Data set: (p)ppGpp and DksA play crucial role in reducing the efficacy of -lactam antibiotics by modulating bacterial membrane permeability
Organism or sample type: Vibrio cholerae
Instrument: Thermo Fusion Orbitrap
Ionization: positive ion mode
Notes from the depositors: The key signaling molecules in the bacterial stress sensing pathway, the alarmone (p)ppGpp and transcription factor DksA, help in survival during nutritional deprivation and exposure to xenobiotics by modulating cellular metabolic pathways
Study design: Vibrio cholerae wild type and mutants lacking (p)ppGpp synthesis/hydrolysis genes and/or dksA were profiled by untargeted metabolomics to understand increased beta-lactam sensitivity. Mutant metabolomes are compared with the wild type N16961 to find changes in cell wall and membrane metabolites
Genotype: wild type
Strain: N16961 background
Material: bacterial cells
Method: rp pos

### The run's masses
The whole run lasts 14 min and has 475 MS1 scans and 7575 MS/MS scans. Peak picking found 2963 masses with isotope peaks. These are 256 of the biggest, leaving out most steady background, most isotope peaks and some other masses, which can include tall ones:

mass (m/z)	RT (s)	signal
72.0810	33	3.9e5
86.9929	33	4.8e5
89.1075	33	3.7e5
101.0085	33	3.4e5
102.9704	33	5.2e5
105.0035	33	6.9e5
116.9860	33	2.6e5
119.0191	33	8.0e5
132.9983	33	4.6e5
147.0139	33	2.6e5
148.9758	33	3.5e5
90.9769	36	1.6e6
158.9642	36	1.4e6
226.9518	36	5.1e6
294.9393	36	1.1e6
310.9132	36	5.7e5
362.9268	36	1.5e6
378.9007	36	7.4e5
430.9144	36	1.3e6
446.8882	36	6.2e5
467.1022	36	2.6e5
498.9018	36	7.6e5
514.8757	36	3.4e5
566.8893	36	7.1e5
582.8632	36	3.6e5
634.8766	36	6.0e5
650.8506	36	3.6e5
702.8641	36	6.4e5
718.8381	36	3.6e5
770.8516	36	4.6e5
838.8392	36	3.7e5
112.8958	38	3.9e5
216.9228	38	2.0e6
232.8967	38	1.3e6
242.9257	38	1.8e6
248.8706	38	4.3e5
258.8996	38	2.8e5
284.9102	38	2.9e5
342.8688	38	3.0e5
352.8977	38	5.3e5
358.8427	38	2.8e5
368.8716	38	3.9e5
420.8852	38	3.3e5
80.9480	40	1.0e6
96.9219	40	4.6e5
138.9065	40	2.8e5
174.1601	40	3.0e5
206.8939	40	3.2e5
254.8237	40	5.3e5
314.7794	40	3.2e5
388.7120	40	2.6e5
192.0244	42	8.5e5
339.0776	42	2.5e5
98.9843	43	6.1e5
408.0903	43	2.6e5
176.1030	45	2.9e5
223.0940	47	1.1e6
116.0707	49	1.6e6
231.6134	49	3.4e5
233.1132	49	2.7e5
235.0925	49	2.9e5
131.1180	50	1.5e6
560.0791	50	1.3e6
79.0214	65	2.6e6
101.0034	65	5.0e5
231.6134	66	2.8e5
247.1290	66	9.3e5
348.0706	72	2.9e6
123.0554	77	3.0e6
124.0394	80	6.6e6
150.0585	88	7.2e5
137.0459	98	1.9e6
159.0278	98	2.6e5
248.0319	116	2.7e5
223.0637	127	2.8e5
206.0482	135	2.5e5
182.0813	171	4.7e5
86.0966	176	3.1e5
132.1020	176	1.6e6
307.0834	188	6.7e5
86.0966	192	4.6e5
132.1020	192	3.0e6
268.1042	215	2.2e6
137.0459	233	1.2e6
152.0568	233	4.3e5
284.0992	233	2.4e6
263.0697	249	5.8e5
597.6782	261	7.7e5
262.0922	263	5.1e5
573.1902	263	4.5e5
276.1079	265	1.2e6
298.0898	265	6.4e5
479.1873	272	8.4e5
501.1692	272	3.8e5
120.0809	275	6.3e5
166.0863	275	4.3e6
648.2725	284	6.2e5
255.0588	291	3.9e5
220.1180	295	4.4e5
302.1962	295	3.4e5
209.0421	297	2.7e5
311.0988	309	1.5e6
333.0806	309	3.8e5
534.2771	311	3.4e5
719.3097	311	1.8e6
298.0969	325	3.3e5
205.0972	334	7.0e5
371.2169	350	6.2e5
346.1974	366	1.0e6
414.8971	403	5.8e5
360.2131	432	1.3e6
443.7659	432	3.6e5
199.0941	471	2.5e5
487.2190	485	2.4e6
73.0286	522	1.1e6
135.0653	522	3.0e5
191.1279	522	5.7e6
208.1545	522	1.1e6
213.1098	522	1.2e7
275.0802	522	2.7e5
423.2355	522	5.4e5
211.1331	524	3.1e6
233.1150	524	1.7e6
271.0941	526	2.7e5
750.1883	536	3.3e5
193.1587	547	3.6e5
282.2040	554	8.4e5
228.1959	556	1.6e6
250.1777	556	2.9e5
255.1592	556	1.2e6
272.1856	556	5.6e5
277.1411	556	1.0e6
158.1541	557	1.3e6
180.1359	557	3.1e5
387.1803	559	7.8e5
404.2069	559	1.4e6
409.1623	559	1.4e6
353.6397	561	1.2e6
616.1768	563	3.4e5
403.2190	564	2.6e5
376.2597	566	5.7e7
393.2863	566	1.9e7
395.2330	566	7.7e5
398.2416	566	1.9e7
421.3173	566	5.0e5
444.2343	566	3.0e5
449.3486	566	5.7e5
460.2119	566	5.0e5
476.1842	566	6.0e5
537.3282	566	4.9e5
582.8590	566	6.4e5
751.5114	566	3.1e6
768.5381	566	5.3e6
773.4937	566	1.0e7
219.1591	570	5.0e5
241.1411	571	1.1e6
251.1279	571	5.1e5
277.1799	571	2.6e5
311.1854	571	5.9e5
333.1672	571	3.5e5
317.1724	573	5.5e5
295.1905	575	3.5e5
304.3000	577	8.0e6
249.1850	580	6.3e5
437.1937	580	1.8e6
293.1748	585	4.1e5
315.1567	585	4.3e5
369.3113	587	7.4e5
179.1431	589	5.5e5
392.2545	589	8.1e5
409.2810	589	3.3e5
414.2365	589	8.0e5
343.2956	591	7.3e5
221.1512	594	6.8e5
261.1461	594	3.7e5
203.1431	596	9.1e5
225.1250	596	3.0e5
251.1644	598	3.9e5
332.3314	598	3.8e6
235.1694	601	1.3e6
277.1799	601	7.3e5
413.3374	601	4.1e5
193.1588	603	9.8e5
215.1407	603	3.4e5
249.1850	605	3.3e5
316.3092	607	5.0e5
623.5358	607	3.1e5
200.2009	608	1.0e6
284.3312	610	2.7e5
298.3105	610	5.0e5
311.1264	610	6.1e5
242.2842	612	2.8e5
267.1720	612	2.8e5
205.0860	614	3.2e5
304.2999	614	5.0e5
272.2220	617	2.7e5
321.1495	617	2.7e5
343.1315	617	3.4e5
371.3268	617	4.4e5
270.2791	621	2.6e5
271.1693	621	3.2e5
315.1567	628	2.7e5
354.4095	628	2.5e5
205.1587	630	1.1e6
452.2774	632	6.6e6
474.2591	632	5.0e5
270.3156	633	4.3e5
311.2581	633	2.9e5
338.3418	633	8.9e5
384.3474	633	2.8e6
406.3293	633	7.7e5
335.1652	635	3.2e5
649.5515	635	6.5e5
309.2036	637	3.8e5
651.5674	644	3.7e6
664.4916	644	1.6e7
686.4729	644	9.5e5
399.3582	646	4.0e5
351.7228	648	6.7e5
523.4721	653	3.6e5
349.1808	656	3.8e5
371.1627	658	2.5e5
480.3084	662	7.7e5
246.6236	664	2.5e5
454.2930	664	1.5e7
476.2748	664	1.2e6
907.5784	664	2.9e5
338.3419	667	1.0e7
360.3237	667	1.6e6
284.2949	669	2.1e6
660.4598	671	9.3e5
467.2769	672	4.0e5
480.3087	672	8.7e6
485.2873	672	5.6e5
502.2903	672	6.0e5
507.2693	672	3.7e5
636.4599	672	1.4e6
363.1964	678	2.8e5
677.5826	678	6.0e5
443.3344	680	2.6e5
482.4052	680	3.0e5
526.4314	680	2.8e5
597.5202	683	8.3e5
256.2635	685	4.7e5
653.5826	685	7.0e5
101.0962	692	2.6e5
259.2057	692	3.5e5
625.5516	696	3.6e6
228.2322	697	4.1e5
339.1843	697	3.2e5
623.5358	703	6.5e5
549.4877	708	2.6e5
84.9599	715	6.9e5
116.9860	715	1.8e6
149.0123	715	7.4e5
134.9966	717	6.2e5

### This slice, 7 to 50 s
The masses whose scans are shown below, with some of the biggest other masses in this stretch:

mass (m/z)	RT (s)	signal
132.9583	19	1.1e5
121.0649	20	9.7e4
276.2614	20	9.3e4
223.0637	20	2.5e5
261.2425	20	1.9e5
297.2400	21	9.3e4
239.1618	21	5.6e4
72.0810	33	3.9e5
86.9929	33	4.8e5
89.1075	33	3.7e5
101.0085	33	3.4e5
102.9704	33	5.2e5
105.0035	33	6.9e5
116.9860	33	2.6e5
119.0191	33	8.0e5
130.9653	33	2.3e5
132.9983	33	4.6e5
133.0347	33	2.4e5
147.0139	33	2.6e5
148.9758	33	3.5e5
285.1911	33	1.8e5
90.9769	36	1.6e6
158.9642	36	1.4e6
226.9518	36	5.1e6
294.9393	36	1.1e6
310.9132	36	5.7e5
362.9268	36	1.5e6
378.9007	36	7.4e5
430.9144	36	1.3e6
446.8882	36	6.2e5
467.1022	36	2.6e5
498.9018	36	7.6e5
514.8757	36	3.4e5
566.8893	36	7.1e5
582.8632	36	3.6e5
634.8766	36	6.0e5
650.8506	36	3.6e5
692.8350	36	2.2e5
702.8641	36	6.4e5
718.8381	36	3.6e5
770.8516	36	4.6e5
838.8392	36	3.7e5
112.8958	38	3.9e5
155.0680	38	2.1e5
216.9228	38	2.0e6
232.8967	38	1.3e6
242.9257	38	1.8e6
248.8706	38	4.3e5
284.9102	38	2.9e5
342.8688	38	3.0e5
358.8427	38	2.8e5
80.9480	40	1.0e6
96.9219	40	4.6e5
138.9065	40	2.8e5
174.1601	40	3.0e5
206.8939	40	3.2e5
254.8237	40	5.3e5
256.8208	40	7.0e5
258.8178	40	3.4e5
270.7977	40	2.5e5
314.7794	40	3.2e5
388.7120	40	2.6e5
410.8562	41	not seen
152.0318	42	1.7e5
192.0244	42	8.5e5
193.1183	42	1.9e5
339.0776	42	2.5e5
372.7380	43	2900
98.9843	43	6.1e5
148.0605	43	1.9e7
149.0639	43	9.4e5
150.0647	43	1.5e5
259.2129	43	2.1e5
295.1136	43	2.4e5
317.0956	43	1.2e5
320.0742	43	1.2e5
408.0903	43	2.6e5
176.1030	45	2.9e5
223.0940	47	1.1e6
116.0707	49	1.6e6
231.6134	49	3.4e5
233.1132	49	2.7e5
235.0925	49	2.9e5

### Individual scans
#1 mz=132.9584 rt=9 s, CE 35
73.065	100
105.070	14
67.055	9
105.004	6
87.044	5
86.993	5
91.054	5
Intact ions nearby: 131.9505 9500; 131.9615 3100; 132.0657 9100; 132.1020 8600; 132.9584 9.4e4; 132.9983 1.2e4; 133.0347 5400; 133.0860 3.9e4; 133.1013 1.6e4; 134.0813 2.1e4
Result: Not annotated.

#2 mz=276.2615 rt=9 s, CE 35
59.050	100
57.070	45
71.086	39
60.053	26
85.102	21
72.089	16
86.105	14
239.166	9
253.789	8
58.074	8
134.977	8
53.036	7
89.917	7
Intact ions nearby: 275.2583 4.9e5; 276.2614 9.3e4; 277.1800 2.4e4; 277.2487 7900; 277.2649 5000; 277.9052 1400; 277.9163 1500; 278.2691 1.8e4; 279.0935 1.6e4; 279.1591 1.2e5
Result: Likely formula C16H34O3 ([M+H]+, ion C16H35O3+). The selected precursor is its M+1 isotope peak.

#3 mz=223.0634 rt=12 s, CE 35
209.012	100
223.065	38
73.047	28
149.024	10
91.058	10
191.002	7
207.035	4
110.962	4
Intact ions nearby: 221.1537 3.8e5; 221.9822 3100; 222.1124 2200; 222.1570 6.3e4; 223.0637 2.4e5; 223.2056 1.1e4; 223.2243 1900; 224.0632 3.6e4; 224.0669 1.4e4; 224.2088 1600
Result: Likely metal adduct ion.

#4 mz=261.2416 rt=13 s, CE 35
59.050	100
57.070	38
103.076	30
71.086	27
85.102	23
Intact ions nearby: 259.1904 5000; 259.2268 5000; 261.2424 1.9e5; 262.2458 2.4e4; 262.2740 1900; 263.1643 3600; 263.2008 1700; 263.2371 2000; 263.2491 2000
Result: Likely formula C15H32O3 ([M+H]+, ion C15H33O3+). Class: Organooxygen compounds. A better scan would help confirm this.
Possible structures for C15H32O3 [M+H]+ (probability):
1-[2-(2-methoxyethoxy)ethoxy]decane, CCCCCCCCCCOCCOCCOC (0.40)
something else (0.60)
Annotated peaks:
m/z 103.076 C5H11O2+
m/z 85.102 C6H13+
m/z 71.086 C5H11+
m/z 59.050 C3H7O+
m/z 57.070 C4H9+

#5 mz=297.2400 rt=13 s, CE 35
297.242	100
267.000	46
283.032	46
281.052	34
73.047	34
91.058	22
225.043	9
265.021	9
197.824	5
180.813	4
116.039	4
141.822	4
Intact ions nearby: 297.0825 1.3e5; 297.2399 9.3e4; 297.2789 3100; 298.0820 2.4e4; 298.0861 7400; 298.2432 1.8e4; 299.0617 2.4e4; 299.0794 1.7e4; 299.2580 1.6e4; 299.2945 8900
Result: Composition C16H34NaO3+; not identified further. Another ion of the same compound would help confirm this. Some main peaks are unassigned, so the spectrum may be mixed. The spectrum may be mixed.

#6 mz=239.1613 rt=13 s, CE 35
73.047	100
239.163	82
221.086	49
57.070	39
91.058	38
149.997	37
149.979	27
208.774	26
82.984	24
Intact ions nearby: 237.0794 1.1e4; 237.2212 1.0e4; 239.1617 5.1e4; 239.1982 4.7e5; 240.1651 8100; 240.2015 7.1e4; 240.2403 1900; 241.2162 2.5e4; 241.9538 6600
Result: Likely siloxane background ion. The spectrum may be mixed.

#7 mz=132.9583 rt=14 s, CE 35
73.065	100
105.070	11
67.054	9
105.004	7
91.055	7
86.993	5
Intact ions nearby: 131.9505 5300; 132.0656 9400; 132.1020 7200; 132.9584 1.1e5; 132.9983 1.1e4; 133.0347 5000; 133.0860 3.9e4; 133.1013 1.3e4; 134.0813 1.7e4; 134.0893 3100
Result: Not annotated.

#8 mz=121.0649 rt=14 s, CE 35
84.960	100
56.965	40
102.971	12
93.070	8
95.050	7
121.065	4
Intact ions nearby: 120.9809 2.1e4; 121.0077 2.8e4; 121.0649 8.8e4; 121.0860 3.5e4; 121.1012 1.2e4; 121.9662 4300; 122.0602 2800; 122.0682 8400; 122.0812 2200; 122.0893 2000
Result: Ion formula probably C8H9O+. The call may need more than this one scan. Some main peaks are unassigned, so the spectrum may be mixed. The spectrum may be mixed.

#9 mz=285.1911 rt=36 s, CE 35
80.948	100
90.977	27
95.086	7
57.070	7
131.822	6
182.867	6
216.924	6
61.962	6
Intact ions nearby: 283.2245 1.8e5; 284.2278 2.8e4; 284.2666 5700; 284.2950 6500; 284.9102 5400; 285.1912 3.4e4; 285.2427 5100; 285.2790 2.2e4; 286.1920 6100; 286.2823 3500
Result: Fragments with one fitting formula: 57.070 C4H9+. The spectrum may be mixed.

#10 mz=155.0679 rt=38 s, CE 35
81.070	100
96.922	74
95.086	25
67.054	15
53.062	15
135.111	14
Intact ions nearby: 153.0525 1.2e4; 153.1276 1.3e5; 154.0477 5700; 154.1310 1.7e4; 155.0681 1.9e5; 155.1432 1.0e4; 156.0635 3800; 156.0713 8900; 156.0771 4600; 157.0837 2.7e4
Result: No annotation.

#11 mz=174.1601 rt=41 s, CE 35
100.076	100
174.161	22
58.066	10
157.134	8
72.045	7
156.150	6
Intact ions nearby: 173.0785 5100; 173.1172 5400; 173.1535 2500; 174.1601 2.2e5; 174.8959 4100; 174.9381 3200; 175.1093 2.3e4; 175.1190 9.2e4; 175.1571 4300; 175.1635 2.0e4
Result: Tentatively N-[3-(3-aminopropylamino)propyl]acetamide, CC(=O)NCCCNCCCN (C8H19N3O, [M+H]+). Class: Carboxylic acids and derivatives.
Possible structures for C8H19N3O [M+H]+ (probability):
N-[3-(3-aminopropylamino)propyl]acetamide, CC(=O)NCCCNCCCN (0.65)
something else (0.35)
Annotated peaks:
m/z 174.161 precursor
m/z 157.134 C8H17N2O+
m/z 156.150 C8H18N3+
m/z 100.076 C5H10NO+
m/z 72.045 C3H6NO+
m/z 58.066 C3H8N+

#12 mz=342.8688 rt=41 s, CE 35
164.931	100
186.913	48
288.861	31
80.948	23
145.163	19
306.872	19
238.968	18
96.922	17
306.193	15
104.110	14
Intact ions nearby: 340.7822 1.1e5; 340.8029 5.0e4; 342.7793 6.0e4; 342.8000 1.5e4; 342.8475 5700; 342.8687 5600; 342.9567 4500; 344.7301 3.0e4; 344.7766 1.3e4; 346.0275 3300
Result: Likely inorganic or metal-containing ion. The spectrum may be mixed.

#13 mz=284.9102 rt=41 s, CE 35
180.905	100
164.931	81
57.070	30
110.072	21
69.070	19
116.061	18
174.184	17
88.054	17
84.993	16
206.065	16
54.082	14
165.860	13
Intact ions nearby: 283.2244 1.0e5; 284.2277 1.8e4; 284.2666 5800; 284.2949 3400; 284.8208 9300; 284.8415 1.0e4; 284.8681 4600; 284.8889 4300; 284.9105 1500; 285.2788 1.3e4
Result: Fragments with one fitting formula: 69.070 C5H9+, 57.070 C4H9+. The spectrum may be mixed.

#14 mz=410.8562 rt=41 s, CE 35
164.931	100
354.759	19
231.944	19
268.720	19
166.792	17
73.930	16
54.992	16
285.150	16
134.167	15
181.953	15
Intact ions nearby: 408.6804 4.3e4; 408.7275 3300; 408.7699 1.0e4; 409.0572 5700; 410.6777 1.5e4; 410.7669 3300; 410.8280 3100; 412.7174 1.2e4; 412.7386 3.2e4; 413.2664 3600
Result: Likely inorganic or metal-containing ion.

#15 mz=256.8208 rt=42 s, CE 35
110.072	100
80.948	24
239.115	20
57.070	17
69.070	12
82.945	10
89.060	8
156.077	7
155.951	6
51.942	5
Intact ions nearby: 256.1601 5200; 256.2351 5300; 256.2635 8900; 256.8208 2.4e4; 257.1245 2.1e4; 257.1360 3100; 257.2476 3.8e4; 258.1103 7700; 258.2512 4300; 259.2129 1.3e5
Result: Likely inorganic or metal-containing ion. A better scan would help confirm this. The spectrum may be mixed.

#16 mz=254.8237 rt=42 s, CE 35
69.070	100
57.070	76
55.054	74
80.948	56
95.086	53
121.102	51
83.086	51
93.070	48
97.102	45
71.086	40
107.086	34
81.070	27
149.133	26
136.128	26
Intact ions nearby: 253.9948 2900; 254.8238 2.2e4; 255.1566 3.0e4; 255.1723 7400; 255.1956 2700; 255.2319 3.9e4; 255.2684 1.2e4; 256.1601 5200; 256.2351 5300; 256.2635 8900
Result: Likely salt cluster ion: Cl4Na5+. A better scan would help confirm this. The spectrum may be mixed.

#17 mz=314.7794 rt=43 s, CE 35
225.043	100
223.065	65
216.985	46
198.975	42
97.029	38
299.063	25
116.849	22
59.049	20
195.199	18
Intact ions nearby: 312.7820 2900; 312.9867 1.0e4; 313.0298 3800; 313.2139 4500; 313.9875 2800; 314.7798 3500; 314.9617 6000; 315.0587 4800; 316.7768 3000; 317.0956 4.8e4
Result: Likely siloxane background ion. The spectrum may be mixed.

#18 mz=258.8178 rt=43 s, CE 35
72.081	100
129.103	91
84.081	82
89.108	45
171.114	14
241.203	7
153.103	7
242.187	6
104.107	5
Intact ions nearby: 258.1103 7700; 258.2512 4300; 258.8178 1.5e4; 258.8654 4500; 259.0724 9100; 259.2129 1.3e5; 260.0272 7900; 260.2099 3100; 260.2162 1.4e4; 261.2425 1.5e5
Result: Likely inorganic or metal-containing ion. A better scan would help confirm this. The spectrum may be mixed.

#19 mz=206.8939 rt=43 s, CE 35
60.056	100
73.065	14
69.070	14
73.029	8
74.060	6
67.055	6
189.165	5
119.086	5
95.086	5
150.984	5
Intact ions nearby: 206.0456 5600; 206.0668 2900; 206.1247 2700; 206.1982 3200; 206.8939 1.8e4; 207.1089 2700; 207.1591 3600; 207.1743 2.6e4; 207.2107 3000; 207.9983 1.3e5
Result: Likely salt cluster ion: CHO2Cl2Na4+. A better scan would help confirm this. The spectrum may be mixed.

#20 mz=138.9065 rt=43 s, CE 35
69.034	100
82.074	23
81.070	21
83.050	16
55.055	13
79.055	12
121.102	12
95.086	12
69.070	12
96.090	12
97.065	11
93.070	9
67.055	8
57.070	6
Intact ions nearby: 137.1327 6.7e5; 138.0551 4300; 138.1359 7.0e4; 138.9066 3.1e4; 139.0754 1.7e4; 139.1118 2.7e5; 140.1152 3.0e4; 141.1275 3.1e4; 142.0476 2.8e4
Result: Unknown. The spectrum may be mixed.

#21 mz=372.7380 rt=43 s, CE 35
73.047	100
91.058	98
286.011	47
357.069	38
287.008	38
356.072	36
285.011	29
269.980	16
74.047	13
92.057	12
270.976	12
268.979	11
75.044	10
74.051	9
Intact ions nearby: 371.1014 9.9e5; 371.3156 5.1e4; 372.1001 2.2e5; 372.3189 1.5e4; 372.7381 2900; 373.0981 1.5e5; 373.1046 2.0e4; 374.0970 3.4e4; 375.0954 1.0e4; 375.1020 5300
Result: Likely inorganic or metal-containing ion. A better scan would help confirm this. The spectrum may be mixed.

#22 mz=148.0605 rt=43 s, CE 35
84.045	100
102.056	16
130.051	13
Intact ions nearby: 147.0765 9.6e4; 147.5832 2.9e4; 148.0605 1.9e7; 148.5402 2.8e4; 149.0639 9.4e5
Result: Best structure, with high confidence: glutamic acid, NC(CCC(=O)O)C(=O)O (C5H9NO4, [M+H]+). Class: Carboxylic acids and derivatives.
Possible structures for C5H9NO4 [M+H]+ (probability):
glutamic acid, NC(CCC(=O)O)C(=O)O (0.94)
something else (0.06)
Annotated peaks:
m/z 130.051 C5H8NO3+
m/z 102.056 C4H8NO2+
m/z 84.045 C4H6NO+

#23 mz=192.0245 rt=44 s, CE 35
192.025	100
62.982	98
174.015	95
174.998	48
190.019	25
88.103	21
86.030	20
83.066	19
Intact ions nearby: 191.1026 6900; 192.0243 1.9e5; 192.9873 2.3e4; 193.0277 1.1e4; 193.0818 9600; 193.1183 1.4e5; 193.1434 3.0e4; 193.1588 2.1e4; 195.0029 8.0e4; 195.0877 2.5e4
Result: Precursor loses NH3 to 174.998, H2O to 174.015, C5H7NO3 to 62.982.

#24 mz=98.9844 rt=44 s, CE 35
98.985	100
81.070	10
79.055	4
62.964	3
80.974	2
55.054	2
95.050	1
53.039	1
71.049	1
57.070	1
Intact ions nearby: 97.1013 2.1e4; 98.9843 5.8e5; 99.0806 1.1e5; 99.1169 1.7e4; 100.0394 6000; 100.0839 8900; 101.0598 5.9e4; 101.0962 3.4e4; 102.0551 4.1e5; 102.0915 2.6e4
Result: Composition H4O4P+; not identified further. Possibly formed in the source.

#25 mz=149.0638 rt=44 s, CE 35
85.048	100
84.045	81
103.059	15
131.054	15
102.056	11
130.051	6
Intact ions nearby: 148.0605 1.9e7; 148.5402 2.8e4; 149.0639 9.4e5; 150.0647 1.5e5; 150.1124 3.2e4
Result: Composition C5H10NO4+; not identified further. The selected precursor is its M+1 isotope peak.

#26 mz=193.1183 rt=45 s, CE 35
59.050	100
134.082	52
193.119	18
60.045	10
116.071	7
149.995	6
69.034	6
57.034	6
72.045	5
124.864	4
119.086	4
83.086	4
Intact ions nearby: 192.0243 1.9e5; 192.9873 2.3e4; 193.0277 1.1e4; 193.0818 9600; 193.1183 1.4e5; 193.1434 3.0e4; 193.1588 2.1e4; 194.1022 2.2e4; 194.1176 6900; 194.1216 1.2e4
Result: Ion formula probably C7H17N2O4+.
Annotated peaks:
m/z 193.119 precursor
m/z 134.082 C5H12NO3+
m/z 116.071 C5H10NO2+
m/z 83.086 C6H11+
m/z 72.045 C3H6NO+
m/z 69.034 C4H5O+
m/z 60.045 C2H6NO+
m/z 59.050 C3H7O+
m/z 57.034 C3H5O+

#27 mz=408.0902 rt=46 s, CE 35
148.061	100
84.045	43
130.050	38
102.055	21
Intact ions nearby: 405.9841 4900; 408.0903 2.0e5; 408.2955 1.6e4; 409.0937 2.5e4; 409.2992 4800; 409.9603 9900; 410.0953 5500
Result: Candidate ion formulas, none certain: C11H23NO13P+ 0.35; C22H18NO5S+ 0.12. Fragments with one fitting formula: 130.050 C5H8NO3+, 102.055 C4H8NO2+, 84.045 C4H6NO+. Possible markers: 84.045 (glutamate or glutamine fragment).

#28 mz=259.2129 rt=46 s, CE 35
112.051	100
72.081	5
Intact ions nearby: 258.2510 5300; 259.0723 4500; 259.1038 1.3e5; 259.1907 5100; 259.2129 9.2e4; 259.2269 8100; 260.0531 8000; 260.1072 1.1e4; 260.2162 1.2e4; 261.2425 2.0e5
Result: Likely formula C12H26N4O2 ([M+H]+, ion C12H27N4O2+). Class: Carboxylic acids and derivatives. A better scan would help confirm this. The spectrum may be mixed.
Possible structures for C12H26N4O2 [M+H]+ (probability):
CC(=O)NC(CCCCN)C(=O)NCCCCN (in silico) (0.17)
something else (0.83)
Annotated peaks:
m/z 112.051 C4H6N3O+
m/z 72.081 C4H10N+

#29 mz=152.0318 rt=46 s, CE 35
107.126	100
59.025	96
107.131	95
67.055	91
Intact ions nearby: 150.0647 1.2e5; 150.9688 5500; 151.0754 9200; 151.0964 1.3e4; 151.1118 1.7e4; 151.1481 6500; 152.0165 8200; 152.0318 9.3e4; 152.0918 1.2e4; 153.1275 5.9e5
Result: Ion formula probably C5H7NNaO3+. Another ion of the same compound would help confirm this.

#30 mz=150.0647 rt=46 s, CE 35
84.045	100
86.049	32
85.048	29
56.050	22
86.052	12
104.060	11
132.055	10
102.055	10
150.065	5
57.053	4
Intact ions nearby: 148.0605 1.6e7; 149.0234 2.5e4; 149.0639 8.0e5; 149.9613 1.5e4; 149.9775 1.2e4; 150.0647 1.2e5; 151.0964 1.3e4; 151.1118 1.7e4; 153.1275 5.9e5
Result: Precursor loses CH2O2 to 104.060, CH2O2 + H2O to 86.049. Fragments with one fitting formula: 102.055 C4H8NO2+, 84.045 C4H6NO+, 56.050 C3H6N+. Possible markers: 84.045 (glutamate or glutamine fragment).

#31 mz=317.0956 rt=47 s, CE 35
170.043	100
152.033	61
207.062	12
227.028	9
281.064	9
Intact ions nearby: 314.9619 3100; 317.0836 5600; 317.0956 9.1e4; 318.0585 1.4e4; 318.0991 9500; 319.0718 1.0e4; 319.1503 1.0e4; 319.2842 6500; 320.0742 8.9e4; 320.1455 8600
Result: Elutes with scan 22, and together they fit one molecule, C5H9NO4, as [M+H]+ there and [2M+Na]+ here. That would make the ion C10H18N2NaO8+.
Annotated peaks:
m/z 227.028 C6H8N2NaO6+
m/z 207.062 C6H11N2O6+
m/z 170.043 C5H9NNaO4+
m/z 152.033 C5H7NNaO3+

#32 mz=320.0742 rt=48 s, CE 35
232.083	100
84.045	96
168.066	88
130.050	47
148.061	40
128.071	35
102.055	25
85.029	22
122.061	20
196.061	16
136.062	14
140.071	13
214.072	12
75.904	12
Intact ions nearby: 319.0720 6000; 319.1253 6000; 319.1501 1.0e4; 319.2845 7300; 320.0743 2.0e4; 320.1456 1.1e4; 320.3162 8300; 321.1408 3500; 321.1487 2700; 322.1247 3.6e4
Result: Candidate ion formulas, none certain: C10H19KNO8+ 0.21. Fragments with one fitting formula: 168.066 C8H10NO3+, 140.071 C7H10NO2+, 136.062 C5H6N5+, 130.050 C5H8NO3+, 128.071 C6H10NO2+, 122.061 C7H8NO+, 102.055 C4H8NO2+, 85.029 C4H5O2+, 84.045 C4H6NO+. Possible markers: 84.045 (glutamate or glutamine fragment).

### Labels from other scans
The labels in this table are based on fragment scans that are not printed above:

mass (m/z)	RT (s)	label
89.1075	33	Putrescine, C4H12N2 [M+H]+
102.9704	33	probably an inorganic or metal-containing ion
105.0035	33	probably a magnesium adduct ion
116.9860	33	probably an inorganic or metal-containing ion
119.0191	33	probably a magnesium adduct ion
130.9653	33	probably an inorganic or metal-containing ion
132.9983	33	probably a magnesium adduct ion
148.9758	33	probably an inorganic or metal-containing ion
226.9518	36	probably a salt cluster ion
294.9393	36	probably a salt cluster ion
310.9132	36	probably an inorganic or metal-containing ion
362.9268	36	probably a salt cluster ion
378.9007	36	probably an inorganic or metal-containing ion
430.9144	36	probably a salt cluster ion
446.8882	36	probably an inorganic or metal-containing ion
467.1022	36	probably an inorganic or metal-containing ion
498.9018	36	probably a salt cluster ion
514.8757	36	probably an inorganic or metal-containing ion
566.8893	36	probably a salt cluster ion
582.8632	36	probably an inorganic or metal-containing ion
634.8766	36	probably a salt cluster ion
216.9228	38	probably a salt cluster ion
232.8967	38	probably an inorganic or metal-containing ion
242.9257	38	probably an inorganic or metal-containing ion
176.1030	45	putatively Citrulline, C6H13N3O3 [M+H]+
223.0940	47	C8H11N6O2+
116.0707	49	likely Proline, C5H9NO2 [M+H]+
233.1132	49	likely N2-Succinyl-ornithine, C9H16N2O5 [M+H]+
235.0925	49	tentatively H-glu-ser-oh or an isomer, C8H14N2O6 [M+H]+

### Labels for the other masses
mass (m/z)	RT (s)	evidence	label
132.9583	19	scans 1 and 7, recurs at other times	unlabelled (perhaps background, or a peak's tail)
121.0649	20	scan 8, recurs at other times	tentatively C8H9O+ (the spectrum may be mixed) (perhaps background, or a peak's tail)
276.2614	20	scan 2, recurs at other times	perhaps an isotope peak of C16H35O3+ (perhaps background, or a peak's tail)
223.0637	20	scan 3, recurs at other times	probably a metal adduct ion (perhaps background, or a peak's tail)
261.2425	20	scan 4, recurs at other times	probably C15H32O3 [M+H]+ (perhaps background, or a peak's tail)
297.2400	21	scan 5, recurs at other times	probably C16H34NaO3+ (the spectrum may be mixed) (perhaps background, or a peak's tail)
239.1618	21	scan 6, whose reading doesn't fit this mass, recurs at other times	unlabelled (perhaps background, or a peak's tail)
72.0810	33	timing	probably [M+H-NH3]+ of the molecule that gives 89.1075 (Putrescine)
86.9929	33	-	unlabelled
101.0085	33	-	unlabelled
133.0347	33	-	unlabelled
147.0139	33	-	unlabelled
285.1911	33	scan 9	unlabelled
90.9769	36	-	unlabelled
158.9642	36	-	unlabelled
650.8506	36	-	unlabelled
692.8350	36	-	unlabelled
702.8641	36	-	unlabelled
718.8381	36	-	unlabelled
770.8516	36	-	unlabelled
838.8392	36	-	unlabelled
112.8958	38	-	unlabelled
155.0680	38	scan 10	unlabelled
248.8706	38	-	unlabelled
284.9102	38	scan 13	unlabelled
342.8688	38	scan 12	probably an inorganic or metal-containing ion
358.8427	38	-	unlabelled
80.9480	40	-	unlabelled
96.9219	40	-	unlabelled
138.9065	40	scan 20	unlabelled
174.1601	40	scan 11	tentatively N-[3-(3-aminopropylamino)propyl]acetamide, C8H19N3O [M+H]+
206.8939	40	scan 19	probably a salt cluster ion
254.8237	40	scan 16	probably a salt cluster ion
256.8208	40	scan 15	probably an inorganic or metal-containing ion
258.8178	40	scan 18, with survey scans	probably an isotope peak of 256.8208
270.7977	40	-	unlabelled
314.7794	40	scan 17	probably a siloxane background ion
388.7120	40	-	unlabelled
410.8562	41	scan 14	probably an inorganic or metal-containing ion (not in the survey scan, so doubtful)
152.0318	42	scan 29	tentatively C5H7NNaO3+
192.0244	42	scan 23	unlabelled
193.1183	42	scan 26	tentatively C7H17N2O4+
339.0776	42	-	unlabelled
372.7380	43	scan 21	probably an inorganic or metal-containing ion
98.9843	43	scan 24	probably H4O4P+
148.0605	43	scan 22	glutamic acid, C5H9NO4 [M+H]+
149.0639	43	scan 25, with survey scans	probably an isotope peak of 148.0605
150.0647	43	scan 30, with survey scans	probably an isotope peak of 148.0605
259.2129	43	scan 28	probably C12H26N4O2 [M+H]+ (the spectrum may be mixed)
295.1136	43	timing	probably [2M+H]+ of the molecule that gives 148.0605 (glutamic acid)
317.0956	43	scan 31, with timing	probably [2M+Na]+ of the molecule that gives 148.0605 (glutamic acid)
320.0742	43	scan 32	unlabelled
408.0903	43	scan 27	unlabelled
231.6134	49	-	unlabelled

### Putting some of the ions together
- At 33 s, 2 masses probably come from one molecule, Putrescine (C4H12N2): 89.1075 [M+H]+ and 72.0810 [M+H-NH3]+.
- At 43 s, 3 masses probably come from one molecule, glutamic acid (C5H9NO4): 148.0605 [M+H]+, 295.1136 [2M+H]+ and 317.0956 [2M+Na]+.